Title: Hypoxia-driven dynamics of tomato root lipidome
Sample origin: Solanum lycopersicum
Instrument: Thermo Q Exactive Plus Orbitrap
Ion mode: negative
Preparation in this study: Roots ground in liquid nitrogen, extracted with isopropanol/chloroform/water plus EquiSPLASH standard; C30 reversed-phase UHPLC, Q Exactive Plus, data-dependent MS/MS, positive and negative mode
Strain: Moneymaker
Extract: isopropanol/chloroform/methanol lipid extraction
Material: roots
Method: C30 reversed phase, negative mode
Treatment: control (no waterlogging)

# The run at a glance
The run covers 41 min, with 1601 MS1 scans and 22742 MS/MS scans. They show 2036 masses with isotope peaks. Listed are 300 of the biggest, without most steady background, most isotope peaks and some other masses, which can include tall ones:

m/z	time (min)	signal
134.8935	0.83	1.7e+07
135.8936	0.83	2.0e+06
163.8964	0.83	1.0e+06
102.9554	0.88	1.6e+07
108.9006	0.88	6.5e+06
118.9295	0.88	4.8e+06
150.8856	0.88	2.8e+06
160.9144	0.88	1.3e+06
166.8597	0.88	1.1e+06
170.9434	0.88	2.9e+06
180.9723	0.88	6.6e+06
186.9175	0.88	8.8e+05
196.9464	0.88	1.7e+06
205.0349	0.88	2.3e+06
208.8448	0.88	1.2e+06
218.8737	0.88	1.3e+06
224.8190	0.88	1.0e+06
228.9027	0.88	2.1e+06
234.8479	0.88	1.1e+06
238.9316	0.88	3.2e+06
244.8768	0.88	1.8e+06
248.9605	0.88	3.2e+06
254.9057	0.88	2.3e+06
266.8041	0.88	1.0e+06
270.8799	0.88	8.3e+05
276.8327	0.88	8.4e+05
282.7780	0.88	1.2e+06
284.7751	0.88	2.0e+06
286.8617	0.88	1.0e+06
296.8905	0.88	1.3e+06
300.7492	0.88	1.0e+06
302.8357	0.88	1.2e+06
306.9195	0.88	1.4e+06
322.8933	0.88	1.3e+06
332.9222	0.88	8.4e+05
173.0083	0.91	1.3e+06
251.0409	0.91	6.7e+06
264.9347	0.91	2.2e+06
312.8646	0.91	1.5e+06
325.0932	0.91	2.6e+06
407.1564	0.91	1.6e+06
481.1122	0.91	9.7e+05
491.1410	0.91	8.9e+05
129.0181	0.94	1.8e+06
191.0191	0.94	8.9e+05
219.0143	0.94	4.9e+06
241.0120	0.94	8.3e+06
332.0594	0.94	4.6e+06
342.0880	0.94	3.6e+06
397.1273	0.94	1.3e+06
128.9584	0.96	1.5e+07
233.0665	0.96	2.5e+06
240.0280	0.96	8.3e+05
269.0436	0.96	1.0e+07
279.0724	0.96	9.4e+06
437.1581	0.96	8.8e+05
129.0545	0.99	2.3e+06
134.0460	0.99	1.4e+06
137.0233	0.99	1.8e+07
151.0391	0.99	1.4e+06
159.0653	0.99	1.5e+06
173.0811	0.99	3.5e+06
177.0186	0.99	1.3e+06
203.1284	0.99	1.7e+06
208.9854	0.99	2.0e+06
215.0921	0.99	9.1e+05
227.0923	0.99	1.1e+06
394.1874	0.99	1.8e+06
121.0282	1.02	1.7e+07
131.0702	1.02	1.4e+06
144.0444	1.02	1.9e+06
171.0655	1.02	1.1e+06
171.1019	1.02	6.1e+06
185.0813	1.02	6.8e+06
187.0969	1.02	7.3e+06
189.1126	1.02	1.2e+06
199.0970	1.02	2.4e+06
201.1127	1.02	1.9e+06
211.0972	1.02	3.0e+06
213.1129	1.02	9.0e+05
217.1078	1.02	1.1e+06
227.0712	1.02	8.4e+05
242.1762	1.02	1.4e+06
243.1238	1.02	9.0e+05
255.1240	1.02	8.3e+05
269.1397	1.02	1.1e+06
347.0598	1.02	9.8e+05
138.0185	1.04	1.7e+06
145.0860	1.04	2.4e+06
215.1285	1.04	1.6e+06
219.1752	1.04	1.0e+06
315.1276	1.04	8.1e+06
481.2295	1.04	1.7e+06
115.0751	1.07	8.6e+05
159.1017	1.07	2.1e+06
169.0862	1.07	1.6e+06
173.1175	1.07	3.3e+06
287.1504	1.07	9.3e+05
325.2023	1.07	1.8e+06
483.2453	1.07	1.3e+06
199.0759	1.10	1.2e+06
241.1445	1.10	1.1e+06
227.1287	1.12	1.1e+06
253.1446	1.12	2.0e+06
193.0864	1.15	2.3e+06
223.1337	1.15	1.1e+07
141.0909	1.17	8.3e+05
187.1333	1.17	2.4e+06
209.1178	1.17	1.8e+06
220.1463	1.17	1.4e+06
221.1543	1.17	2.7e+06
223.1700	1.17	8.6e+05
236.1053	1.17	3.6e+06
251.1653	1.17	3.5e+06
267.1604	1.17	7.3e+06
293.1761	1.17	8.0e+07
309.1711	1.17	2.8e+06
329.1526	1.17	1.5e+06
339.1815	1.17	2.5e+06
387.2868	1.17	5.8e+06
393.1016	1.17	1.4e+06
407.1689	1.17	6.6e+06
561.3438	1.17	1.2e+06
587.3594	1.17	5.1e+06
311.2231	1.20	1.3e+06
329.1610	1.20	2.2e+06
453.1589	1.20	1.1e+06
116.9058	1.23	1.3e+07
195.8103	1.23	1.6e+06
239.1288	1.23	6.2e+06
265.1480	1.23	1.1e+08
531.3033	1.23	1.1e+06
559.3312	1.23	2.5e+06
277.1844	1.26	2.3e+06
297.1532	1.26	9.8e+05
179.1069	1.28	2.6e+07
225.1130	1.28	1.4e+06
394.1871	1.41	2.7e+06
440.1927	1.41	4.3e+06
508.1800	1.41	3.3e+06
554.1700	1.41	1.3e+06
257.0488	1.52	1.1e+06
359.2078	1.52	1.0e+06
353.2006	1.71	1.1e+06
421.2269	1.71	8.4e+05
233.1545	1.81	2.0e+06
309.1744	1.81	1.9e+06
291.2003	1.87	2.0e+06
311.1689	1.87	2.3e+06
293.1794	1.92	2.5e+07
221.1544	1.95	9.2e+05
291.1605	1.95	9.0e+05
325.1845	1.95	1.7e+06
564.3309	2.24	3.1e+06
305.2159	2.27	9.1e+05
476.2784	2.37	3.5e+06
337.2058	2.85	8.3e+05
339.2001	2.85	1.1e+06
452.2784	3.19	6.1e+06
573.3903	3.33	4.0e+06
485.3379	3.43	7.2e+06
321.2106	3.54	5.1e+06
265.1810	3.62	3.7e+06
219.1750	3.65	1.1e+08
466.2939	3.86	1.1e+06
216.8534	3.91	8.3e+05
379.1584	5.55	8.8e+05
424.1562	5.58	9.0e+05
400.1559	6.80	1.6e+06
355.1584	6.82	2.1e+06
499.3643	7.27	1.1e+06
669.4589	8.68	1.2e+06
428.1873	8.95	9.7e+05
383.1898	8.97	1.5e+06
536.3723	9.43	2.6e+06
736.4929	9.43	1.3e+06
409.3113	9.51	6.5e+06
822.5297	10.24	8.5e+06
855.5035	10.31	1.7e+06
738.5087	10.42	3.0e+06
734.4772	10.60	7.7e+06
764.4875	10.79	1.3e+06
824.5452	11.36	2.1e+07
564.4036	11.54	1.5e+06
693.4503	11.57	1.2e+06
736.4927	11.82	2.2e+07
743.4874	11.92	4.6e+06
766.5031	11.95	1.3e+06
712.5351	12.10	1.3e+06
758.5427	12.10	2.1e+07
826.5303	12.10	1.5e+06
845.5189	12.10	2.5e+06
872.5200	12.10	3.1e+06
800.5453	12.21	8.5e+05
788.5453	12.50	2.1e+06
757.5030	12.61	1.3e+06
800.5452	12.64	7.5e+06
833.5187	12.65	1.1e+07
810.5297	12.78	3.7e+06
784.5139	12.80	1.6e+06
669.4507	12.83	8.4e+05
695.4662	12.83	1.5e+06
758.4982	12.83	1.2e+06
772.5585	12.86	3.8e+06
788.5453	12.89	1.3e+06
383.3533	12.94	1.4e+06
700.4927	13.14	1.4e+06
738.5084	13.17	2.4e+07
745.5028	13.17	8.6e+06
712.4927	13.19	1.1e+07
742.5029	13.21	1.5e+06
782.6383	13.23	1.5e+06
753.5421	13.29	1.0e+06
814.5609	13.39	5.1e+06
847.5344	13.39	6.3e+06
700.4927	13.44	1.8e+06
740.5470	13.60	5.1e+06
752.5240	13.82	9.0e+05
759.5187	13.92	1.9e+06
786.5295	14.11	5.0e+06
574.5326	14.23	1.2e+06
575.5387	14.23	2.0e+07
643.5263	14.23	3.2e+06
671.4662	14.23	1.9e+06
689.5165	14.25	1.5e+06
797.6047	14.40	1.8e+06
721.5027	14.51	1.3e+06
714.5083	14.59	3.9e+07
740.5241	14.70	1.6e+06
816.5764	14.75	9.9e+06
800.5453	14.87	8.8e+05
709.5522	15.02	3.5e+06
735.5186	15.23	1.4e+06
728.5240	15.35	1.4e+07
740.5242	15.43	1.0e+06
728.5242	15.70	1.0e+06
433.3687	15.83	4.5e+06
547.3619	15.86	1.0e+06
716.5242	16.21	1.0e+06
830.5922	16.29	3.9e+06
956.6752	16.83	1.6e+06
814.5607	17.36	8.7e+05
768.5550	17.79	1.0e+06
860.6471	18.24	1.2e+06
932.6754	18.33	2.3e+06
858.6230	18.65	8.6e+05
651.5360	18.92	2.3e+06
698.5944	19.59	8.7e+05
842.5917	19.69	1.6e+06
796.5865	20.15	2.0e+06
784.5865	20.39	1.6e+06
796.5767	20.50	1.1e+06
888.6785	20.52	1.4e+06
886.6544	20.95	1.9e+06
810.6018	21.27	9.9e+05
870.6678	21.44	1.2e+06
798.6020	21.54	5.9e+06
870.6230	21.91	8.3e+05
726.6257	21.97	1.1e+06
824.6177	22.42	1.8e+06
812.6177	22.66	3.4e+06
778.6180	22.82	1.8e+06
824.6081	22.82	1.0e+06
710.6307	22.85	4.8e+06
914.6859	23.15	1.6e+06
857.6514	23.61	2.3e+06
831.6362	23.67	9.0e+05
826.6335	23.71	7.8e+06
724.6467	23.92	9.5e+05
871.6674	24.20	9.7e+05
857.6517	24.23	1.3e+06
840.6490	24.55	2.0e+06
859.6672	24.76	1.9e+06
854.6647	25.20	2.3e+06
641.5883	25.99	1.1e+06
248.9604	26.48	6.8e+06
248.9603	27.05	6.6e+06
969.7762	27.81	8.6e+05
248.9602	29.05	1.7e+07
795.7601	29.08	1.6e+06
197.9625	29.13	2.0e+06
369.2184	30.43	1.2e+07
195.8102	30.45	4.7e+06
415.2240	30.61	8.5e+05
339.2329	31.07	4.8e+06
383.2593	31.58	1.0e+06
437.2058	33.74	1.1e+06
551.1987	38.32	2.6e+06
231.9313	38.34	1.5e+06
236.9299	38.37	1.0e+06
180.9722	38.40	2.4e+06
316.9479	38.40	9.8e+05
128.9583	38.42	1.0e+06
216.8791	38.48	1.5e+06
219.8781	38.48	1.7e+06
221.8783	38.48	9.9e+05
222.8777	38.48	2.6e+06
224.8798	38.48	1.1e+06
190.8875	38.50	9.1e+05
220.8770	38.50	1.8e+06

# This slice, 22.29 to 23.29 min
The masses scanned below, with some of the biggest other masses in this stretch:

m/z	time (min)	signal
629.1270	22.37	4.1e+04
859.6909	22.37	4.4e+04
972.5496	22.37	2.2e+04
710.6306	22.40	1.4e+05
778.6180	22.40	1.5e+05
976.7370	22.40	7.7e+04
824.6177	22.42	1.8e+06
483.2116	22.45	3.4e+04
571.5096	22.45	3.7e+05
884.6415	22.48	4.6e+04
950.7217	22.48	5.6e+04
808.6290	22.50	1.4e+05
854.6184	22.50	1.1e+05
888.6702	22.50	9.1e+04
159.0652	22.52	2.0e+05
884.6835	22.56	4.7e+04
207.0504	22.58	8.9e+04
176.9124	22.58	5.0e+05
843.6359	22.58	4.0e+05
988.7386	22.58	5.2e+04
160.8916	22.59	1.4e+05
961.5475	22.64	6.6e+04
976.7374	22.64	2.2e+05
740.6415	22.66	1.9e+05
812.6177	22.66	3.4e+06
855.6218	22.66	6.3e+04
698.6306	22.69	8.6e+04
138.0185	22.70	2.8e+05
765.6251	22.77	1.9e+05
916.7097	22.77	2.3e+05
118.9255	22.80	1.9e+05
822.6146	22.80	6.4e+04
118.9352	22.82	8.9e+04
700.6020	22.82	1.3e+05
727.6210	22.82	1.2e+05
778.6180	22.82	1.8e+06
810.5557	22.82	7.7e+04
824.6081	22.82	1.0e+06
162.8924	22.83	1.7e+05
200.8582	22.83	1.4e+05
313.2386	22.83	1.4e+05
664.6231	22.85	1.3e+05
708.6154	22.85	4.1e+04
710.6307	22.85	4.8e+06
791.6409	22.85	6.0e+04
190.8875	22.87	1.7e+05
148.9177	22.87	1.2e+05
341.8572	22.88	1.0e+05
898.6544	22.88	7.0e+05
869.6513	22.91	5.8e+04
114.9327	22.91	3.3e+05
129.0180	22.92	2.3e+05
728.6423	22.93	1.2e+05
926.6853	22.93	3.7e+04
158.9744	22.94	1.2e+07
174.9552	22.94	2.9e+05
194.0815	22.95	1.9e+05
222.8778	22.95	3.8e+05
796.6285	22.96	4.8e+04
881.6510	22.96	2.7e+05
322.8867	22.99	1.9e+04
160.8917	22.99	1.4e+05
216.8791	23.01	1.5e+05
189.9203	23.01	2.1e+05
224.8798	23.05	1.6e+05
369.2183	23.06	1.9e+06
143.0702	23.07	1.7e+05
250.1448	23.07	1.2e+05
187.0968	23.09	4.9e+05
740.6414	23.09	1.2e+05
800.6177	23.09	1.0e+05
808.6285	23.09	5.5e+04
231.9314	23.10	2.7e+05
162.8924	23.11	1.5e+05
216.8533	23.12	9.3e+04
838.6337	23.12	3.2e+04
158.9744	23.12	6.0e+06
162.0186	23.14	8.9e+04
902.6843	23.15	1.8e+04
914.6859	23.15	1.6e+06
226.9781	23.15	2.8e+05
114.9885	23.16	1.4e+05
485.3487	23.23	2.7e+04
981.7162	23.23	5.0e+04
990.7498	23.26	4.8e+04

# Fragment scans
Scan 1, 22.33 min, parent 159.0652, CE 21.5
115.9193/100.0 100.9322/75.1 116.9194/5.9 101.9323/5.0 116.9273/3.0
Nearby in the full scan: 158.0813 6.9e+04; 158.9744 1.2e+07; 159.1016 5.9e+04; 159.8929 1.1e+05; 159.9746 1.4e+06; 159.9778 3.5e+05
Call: Reads as inorganic or metal-containing ion. The spectrum may be mixed.

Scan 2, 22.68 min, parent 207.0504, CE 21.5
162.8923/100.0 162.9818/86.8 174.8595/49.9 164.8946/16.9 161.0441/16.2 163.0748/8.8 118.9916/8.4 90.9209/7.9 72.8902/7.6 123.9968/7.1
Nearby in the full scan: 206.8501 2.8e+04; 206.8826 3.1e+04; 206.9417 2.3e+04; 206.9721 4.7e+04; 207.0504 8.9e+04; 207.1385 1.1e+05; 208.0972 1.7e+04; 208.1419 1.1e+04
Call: Reads as inorganic or metal-containing ion. The spectrum may be mixed.

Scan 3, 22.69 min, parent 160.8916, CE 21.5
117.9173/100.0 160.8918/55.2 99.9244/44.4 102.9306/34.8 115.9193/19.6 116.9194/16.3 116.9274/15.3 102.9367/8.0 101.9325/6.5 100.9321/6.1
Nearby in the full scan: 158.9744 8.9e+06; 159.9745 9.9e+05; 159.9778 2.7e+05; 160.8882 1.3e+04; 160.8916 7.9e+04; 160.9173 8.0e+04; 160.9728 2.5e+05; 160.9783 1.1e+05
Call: Reads as inorganic or metal-containing ion. The spectrum may be mixed.

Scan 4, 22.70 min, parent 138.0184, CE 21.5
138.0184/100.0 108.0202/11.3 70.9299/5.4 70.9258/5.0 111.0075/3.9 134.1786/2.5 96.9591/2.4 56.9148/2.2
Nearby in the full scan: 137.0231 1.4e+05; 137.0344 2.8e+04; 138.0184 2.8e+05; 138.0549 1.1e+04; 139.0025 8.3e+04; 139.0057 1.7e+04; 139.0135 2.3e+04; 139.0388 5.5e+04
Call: Reads as inorganic or metal-containing ion. A better scan would help confirm this.

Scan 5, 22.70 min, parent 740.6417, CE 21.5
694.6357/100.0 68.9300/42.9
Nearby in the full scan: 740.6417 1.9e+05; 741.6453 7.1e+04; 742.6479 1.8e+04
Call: The ion is C44H86NO7-. Class: Sphingolipids.
Fragment ions: 694.6357 C43H84NO5- (loss of CH2O2)

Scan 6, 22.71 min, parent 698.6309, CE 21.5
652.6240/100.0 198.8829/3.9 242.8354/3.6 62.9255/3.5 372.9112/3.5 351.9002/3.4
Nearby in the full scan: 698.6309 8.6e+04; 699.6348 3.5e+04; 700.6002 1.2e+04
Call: The ion is C42H84NO6-. Class: Sphingolipids.
Fragment ions: 652.6240 C41H82NO4- (loss of CH2O2)

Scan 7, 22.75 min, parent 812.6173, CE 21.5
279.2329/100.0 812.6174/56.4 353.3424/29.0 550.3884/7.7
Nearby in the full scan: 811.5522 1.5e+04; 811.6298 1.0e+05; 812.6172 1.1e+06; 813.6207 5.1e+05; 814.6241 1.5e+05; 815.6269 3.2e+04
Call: Lipid: PE 18:2_23:0 (C46H88NO8P, [M-H]-).
Fragment ions: 279.2329 C18H31O2-; 353.3424 C23H45O2-; 550.3884 C28H57NO7P-; 812.6174 precursor

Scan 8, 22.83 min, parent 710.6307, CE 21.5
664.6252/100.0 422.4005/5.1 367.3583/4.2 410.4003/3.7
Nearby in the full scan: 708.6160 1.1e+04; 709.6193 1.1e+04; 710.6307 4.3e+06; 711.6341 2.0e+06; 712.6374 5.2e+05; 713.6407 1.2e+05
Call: The ion is C43H84NO6-.
Fragment ions: 367.3583 C24H47O2-; 422.4005 C27H52NO2-; 664.6252 C42H82NO4- (loss of CH2O2)

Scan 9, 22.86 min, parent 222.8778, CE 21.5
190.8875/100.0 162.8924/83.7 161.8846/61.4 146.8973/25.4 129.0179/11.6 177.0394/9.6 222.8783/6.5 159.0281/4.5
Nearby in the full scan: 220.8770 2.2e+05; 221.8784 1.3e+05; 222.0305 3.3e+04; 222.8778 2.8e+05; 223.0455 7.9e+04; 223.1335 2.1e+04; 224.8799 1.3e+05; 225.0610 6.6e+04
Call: Reads as inorganic or metal-containing ion.

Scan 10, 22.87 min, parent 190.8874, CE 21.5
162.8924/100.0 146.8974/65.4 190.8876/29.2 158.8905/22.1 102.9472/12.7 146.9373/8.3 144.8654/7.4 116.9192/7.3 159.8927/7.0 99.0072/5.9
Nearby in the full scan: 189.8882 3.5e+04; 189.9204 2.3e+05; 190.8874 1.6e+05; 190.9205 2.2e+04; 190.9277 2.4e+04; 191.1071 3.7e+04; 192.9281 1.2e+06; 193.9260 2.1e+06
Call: Reads as inorganic or metal-containing ion.

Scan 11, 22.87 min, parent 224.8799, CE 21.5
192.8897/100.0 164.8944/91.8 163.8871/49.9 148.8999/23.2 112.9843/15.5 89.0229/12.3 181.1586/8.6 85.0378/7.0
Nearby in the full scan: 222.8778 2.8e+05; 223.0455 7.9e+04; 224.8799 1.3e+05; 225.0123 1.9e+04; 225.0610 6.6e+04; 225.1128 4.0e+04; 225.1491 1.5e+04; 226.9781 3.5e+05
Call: Reads as inorganic or metal-containing ion. The spectrum may be mixed.

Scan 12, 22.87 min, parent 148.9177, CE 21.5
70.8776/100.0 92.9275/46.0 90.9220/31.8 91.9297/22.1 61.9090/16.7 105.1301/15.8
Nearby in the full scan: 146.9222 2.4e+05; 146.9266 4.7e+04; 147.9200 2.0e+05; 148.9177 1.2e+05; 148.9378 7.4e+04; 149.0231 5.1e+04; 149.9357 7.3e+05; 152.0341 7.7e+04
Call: Reads as inorganic or metal-containing ion. The spectrum may be mixed.

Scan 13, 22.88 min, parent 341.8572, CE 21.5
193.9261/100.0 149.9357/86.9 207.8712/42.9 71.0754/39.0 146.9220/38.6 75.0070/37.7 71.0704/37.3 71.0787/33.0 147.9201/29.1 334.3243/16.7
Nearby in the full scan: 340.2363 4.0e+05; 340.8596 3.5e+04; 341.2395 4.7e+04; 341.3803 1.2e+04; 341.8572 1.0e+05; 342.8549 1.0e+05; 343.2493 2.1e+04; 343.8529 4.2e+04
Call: Reads as inorganic or metal-containing ion.

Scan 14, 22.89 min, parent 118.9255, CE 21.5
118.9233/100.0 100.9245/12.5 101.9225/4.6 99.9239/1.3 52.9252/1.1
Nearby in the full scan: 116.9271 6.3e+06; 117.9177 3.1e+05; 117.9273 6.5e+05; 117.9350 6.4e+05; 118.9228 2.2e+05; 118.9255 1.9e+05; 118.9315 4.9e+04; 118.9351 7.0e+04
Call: Reads as inorganic or metal-containing ion. The spectrum may be mixed.

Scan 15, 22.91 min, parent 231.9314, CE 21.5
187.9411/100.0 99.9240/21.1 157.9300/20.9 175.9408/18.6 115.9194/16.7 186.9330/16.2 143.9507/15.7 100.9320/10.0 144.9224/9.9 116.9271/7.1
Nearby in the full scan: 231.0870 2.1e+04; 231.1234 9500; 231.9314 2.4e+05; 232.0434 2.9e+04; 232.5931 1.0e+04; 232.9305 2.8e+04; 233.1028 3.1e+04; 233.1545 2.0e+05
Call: Reads as inorganic or metal-containing ion.

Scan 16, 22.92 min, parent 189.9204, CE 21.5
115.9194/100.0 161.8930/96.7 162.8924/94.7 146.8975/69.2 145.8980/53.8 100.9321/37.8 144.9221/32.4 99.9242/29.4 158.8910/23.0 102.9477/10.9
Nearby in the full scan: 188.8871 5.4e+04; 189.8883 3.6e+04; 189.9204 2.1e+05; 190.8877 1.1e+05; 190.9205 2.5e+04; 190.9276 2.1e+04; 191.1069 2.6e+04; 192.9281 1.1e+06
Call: Reads as inorganic or metal-containing ion.

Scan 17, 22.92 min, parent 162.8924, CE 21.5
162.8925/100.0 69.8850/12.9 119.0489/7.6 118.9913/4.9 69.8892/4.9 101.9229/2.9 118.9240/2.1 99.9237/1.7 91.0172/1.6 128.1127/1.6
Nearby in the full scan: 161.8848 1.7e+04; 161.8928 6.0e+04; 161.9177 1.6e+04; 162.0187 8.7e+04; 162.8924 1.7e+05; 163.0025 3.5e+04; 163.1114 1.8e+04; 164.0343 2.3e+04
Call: Reads as inorganic or metal-containing ion.

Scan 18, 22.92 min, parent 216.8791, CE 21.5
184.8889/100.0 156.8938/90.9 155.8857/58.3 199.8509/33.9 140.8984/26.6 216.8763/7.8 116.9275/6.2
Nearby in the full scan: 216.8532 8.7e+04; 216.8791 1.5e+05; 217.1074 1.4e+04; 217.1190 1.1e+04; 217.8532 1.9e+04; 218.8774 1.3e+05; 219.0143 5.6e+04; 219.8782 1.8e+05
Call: Reads as inorganic or metal-containing ion.

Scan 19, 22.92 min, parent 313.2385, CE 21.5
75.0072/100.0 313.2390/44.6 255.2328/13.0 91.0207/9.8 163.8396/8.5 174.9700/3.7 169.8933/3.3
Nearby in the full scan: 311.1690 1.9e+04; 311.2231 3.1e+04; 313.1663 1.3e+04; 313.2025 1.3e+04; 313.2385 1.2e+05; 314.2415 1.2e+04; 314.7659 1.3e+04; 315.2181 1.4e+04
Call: Likely formula C18H34O4 ([M-H]-, ion C18H33O4-). Much of the strong signal is not assigned to this ion.

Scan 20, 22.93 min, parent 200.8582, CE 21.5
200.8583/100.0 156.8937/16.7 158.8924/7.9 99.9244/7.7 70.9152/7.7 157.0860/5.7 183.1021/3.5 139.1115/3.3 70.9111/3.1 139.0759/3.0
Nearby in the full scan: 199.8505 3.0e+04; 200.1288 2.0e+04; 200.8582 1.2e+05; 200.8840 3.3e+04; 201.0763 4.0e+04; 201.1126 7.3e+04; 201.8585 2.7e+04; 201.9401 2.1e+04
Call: Reads as inorganic or metal-containing ion. The spectrum may be mixed.

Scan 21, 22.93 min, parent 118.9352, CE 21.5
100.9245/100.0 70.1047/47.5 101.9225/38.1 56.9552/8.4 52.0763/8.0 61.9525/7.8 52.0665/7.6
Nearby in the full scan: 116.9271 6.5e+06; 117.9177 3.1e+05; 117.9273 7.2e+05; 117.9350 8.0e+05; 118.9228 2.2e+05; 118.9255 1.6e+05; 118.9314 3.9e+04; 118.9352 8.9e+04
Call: Reads as inorganic or metal-containing ion. A better scan would help confirm this. The spectrum may be mixed.

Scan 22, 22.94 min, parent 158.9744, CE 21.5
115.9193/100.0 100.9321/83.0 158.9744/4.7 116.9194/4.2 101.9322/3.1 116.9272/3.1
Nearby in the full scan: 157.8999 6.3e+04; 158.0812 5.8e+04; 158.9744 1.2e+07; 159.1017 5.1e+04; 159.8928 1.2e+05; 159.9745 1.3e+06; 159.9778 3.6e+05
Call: Reads as inorganic or metal-containing ion.

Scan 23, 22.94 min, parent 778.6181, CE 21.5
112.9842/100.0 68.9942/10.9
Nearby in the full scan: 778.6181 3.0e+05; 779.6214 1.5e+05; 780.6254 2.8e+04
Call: Elutes with scan 8, and together they fit one molecule, C42H83NO4, as [M+HCOO]- there and [M+HCOO+HCOONa]- here. So this ion is probably C44H85NNaO8-.

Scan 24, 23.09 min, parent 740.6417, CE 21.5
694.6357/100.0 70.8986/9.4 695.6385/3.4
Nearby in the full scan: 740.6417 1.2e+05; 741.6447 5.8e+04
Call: The ion is C44H86NO7-. Class: Sphingolipids.
Fragment ions: 694.6357 C43H84NO5- (loss of CH2O2)

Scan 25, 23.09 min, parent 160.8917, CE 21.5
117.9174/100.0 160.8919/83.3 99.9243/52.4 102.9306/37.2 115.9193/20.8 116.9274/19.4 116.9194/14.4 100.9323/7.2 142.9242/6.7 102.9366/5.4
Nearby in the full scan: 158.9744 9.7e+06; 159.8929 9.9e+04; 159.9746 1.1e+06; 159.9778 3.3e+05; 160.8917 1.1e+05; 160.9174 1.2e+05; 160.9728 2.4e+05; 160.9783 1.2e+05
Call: Reads as inorganic or metal-containing ion. The spectrum may be mixed.

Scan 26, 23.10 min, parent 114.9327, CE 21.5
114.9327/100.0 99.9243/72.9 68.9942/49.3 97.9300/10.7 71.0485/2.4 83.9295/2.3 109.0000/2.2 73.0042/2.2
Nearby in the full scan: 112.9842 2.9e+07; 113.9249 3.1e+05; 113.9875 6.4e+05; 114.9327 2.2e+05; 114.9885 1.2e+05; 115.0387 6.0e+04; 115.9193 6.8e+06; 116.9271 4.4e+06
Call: Reads as inorganic or metal-containing ion. A better scan would help confirm this. The spectrum may be mixed.

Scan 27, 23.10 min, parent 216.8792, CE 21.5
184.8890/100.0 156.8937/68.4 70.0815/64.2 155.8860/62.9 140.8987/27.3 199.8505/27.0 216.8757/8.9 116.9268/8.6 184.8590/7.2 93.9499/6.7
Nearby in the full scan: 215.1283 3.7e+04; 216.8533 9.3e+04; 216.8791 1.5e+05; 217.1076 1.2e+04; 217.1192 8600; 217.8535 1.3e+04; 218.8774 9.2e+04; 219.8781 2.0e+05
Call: Reads as inorganic or metal-containing ion.

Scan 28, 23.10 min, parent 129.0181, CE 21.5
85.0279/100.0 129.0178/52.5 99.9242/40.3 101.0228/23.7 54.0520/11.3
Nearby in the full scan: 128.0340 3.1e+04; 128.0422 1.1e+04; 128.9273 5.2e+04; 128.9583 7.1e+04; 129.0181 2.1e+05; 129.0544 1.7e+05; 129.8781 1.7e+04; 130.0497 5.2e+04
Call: Reads as inorganic or metal-containing ion. A better scan would help confirm this. The spectrum may be mixed.

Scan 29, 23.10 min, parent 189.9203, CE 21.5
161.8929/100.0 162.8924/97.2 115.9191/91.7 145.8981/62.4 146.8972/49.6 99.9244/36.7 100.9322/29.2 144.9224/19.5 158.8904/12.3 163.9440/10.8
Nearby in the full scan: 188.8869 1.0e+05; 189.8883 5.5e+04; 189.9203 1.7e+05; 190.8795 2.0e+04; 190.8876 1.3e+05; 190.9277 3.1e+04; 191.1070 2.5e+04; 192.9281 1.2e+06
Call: Reads as inorganic or metal-containing ion.

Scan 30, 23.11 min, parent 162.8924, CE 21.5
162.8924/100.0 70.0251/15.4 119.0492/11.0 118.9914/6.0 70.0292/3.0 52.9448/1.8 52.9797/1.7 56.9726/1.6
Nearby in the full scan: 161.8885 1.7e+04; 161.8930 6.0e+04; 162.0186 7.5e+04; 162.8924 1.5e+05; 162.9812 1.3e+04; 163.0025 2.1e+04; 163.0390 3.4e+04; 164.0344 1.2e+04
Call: Reads as inorganic or metal-containing ion. A better scan would help confirm this.

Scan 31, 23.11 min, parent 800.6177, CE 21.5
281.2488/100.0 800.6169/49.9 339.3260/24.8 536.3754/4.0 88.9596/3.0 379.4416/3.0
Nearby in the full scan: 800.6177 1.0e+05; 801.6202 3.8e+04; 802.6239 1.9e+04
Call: Likely formula C45H88NO8P ([M-H]-, ion C45H87NO8P-). Class: Glycerophospholipids.
Fragment ions: 281.2488 C18H33O2-; 339.3260 C22H43O2-; 800.6169 precursor

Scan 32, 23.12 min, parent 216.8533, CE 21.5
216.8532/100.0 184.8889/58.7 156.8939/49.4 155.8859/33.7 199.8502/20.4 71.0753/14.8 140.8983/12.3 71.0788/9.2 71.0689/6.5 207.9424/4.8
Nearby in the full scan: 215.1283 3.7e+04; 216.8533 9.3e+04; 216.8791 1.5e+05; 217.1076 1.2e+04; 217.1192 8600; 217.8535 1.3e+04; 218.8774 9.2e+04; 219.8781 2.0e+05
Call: Reads as inorganic or metal-containing ion. The spectrum may be mixed.

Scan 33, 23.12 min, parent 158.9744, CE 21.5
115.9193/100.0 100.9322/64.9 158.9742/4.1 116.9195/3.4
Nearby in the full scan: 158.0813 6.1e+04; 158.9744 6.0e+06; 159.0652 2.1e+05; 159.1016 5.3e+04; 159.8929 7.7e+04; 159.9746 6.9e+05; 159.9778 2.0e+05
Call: Reads as inorganic or metal-containing ion.

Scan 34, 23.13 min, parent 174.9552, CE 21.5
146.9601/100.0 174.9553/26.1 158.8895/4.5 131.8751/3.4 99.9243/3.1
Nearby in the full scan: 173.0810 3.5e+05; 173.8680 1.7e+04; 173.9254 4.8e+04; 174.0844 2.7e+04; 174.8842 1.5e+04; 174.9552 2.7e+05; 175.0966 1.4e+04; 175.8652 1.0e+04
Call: Reads as inorganic or metal-containing ion.

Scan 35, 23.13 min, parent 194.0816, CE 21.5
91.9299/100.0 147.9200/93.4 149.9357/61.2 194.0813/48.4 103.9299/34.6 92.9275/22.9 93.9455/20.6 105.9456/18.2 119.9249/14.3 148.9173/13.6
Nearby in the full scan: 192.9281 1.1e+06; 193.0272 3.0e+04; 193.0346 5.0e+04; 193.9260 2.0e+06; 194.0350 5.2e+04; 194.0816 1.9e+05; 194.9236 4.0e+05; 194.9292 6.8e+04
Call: Reads as inorganic or metal-containing ion. The spectrum may be mixed.

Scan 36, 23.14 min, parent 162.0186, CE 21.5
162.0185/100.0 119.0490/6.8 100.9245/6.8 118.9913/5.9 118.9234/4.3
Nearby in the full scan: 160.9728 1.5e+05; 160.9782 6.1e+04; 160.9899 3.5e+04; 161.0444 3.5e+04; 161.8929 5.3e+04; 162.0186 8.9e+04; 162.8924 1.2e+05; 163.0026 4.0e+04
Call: Reads as inorganic or metal-containing ion. A better scan would help confirm this.

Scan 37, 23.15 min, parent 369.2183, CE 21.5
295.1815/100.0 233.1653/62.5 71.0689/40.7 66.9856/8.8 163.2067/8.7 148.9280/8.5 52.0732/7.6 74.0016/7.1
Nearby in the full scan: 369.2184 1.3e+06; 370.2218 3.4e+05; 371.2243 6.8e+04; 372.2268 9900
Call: Tentative composition C22H29N2O3-. A better scan would help confirm this.
Fragment ions: 233.1653 C14H21N2O- (loss of C8H8O2); 295.1815 C19H23N2O- (loss of C3H6O2)

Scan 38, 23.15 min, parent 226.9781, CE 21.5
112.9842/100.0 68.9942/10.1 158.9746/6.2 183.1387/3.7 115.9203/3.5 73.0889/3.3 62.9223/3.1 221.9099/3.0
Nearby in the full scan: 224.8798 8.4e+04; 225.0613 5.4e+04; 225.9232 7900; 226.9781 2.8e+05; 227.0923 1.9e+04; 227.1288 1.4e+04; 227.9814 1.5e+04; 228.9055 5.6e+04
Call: Reads as inorganic or metal-containing ion.

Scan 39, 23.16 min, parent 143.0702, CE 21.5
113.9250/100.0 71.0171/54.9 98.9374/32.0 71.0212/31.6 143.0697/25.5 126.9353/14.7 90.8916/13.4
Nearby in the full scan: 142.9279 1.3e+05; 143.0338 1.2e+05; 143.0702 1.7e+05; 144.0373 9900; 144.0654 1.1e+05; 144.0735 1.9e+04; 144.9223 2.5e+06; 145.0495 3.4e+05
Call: Reads as inorganic or metal-containing ion. The spectrum may be mixed.

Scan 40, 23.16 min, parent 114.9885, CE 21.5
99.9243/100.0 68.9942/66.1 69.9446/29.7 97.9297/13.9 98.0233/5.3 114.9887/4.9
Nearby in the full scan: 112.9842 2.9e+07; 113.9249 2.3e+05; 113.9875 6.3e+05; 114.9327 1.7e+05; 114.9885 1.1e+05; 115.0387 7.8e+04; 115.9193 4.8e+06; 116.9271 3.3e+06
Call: Reads as inorganic or metal-containing ion. The spectrum may be mixed.

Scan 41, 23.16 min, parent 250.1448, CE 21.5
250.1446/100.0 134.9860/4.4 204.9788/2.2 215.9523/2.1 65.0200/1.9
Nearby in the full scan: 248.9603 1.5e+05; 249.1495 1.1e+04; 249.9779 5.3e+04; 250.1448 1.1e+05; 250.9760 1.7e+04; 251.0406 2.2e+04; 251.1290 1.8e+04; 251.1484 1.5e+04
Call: Reads as inorganic or metal-containing ion. A better scan would help confirm this.

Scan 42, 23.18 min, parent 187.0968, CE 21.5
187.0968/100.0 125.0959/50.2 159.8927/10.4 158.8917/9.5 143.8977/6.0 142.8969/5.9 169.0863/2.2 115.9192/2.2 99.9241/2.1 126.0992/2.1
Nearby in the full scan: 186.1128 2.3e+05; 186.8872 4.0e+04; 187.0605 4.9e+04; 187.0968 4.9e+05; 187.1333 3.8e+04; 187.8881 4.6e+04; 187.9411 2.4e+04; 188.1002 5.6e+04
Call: Reads as inorganic or metal-containing ion. A better scan would help confirm this.

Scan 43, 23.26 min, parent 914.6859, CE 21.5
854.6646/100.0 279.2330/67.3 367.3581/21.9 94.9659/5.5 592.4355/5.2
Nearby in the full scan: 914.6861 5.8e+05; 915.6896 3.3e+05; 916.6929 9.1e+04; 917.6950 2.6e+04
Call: phosphatidylcholine; PC 18:2_24:0; C50H96NO8P; [M+HCOO]-.
Fragment ions: 279.2330 C18H31O2-; 367.3581 C24H47O2-; 592.4355 C31H63NO7P-; 854.6646 C49H93NO8P- (loss of C2H4O2)

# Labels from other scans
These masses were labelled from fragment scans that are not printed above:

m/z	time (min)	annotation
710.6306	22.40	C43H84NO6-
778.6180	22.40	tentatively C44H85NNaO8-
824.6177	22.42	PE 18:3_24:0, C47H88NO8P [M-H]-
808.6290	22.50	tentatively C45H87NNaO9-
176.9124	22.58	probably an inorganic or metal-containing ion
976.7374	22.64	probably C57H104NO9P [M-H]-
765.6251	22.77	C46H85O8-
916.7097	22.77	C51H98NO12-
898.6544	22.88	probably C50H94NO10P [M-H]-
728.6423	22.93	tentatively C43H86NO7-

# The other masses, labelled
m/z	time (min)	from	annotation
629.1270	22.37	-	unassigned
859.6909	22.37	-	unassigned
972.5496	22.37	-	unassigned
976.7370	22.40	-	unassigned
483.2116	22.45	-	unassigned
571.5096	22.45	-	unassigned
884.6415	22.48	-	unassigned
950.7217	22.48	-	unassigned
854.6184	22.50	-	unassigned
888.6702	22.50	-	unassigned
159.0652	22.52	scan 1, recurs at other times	probably an inorganic or metal-containing ion (perhaps background, or a peak's tail)
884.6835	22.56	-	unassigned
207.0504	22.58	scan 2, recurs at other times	probably an inorganic or metal-containing ion (perhaps background, or a peak's tail)
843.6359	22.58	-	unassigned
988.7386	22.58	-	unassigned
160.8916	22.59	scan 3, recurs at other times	probably an inorganic or metal-containing ion (perhaps background, or a peak's tail)
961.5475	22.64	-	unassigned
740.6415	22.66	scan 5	C44H86NO7-
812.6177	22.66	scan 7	PE 18:2_23:0, C46H88NO8P [M-H]-
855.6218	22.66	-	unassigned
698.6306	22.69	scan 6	C42H84NO6-
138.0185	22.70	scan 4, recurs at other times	probably an inorganic or metal-containing ion (perhaps background, or a peak's tail)
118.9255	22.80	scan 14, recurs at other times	probably an inorganic or metal-containing ion (perhaps background, or a peak's tail)
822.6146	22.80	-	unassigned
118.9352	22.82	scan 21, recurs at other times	probably an inorganic or metal-containing ion (perhaps background, or a peak's tail)
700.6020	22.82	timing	probably [M+Cl]- of the molecule that gives 710.6307 (C42H83NO4)
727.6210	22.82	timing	probably [M+NO3]- of the molecule that gives 710.6307 (C42H83NO4)
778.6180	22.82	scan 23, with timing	probably [M+HCOO+HCOONa]- of the molecule that gives 710.6307 (C42H83NO4)
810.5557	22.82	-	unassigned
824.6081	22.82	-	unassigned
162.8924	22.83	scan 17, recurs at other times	probably an inorganic or metal-containing ion (perhaps background, or a peak's tail)
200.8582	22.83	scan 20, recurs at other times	probably an inorganic or metal-containing ion (perhaps background, or a peak's tail)
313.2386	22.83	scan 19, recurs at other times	probably C18H34O4 [M-H]- (the spectrum may be mixed) (perhaps background, or a peak's tail)
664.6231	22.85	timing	probably [M-H]- of the molecule that gives 710.6307 (C42H83NO4)
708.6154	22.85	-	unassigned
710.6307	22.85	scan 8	C43H84NO6-, which with 664.6231, 700.6020, 727.6210 and 778.6180 fits [M+HCOO]- of C42H83NO4
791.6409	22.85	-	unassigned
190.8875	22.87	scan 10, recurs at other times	probably an inorganic or metal-containing ion (perhaps background, or a peak's tail)
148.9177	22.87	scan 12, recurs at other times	probably an inorganic or metal-containing ion (perhaps background, or a peak's tail)
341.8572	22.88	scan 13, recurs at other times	probably an inorganic or metal-containing ion (perhaps background, or a peak's tail)
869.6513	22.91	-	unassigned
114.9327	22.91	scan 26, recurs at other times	probably an inorganic or metal-containing ion (perhaps background, or a peak's tail)
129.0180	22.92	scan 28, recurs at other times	probably an inorganic or metal-containing ion (perhaps background, or a peak's tail)
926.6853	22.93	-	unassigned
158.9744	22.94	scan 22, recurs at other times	probably an inorganic or metal-containing ion (perhaps background, or a peak's tail)
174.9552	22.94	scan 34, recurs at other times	probably an inorganic or metal-containing ion (perhaps background, or a peak's tail)
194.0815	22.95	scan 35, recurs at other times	probably an inorganic or metal-containing ion (perhaps background, or a peak's tail)
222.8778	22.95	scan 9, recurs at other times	probably an inorganic or metal-containing ion (perhaps background, or a peak's tail)
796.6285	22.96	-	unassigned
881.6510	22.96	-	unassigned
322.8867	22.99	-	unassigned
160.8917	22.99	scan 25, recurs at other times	probably an inorganic or metal-containing ion (perhaps background, or a peak's tail)
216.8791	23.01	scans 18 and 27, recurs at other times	probably an inorganic or metal-containing ion (perhaps background, or a peak's tail)
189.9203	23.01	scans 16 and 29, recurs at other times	probably an inorganic or metal-containing ion (perhaps background, or a peak's tail)
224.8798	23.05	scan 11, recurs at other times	probably an inorganic or metal-containing ion (perhaps background, or a peak's tail)
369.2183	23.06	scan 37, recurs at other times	tentatively C22H29N2O3- (perhaps background, or a peak's tail)
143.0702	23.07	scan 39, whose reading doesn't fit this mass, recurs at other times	unassigned (perhaps background, or a peak's tail)
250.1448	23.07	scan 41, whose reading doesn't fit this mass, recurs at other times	unassigned (perhaps background, or a peak's tail)
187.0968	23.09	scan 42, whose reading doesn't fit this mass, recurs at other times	unassigned (perhaps background, or a peak's tail)
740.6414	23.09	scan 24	C44H86NO7-
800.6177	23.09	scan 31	probably C45H88NO8P [M-H]-
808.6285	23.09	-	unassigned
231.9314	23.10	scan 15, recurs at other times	probably an inorganic or metal-containing ion (perhaps background, or a peak's tail)
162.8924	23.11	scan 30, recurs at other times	probably an inorganic or metal-containing ion (perhaps background, or a peak's tail)
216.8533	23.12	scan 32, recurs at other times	probably an inorganic or metal-containing ion (perhaps background, or a peak's tail)
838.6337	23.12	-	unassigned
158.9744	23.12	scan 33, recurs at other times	probably an inorganic or metal-containing ion (perhaps background, or a peak's tail)
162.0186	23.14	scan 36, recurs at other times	probably an inorganic or metal-containing ion (perhaps background, or a peak's tail)
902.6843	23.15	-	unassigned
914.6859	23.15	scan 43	PC 18:2_24:0, C50H96NO8P [M+HCOO]-
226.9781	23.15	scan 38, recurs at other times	probably an inorganic or metal-containing ion (perhaps background, or a peak's tail)
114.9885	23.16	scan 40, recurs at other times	probably an inorganic or metal-containing ion (perhaps background, or a peak's tail)
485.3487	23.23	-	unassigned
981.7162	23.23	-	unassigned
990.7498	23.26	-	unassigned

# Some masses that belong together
- At 22.85 min, 5 masses probably come from one molecule, C42H83NO4: 710.6307 [M+HCOO]-, 664.6231 [M-H]-, 700.6020 [M+Cl]-, 727.6210 [M+NO3]- and 778.6180 [M+HCOO+HCOONa]-.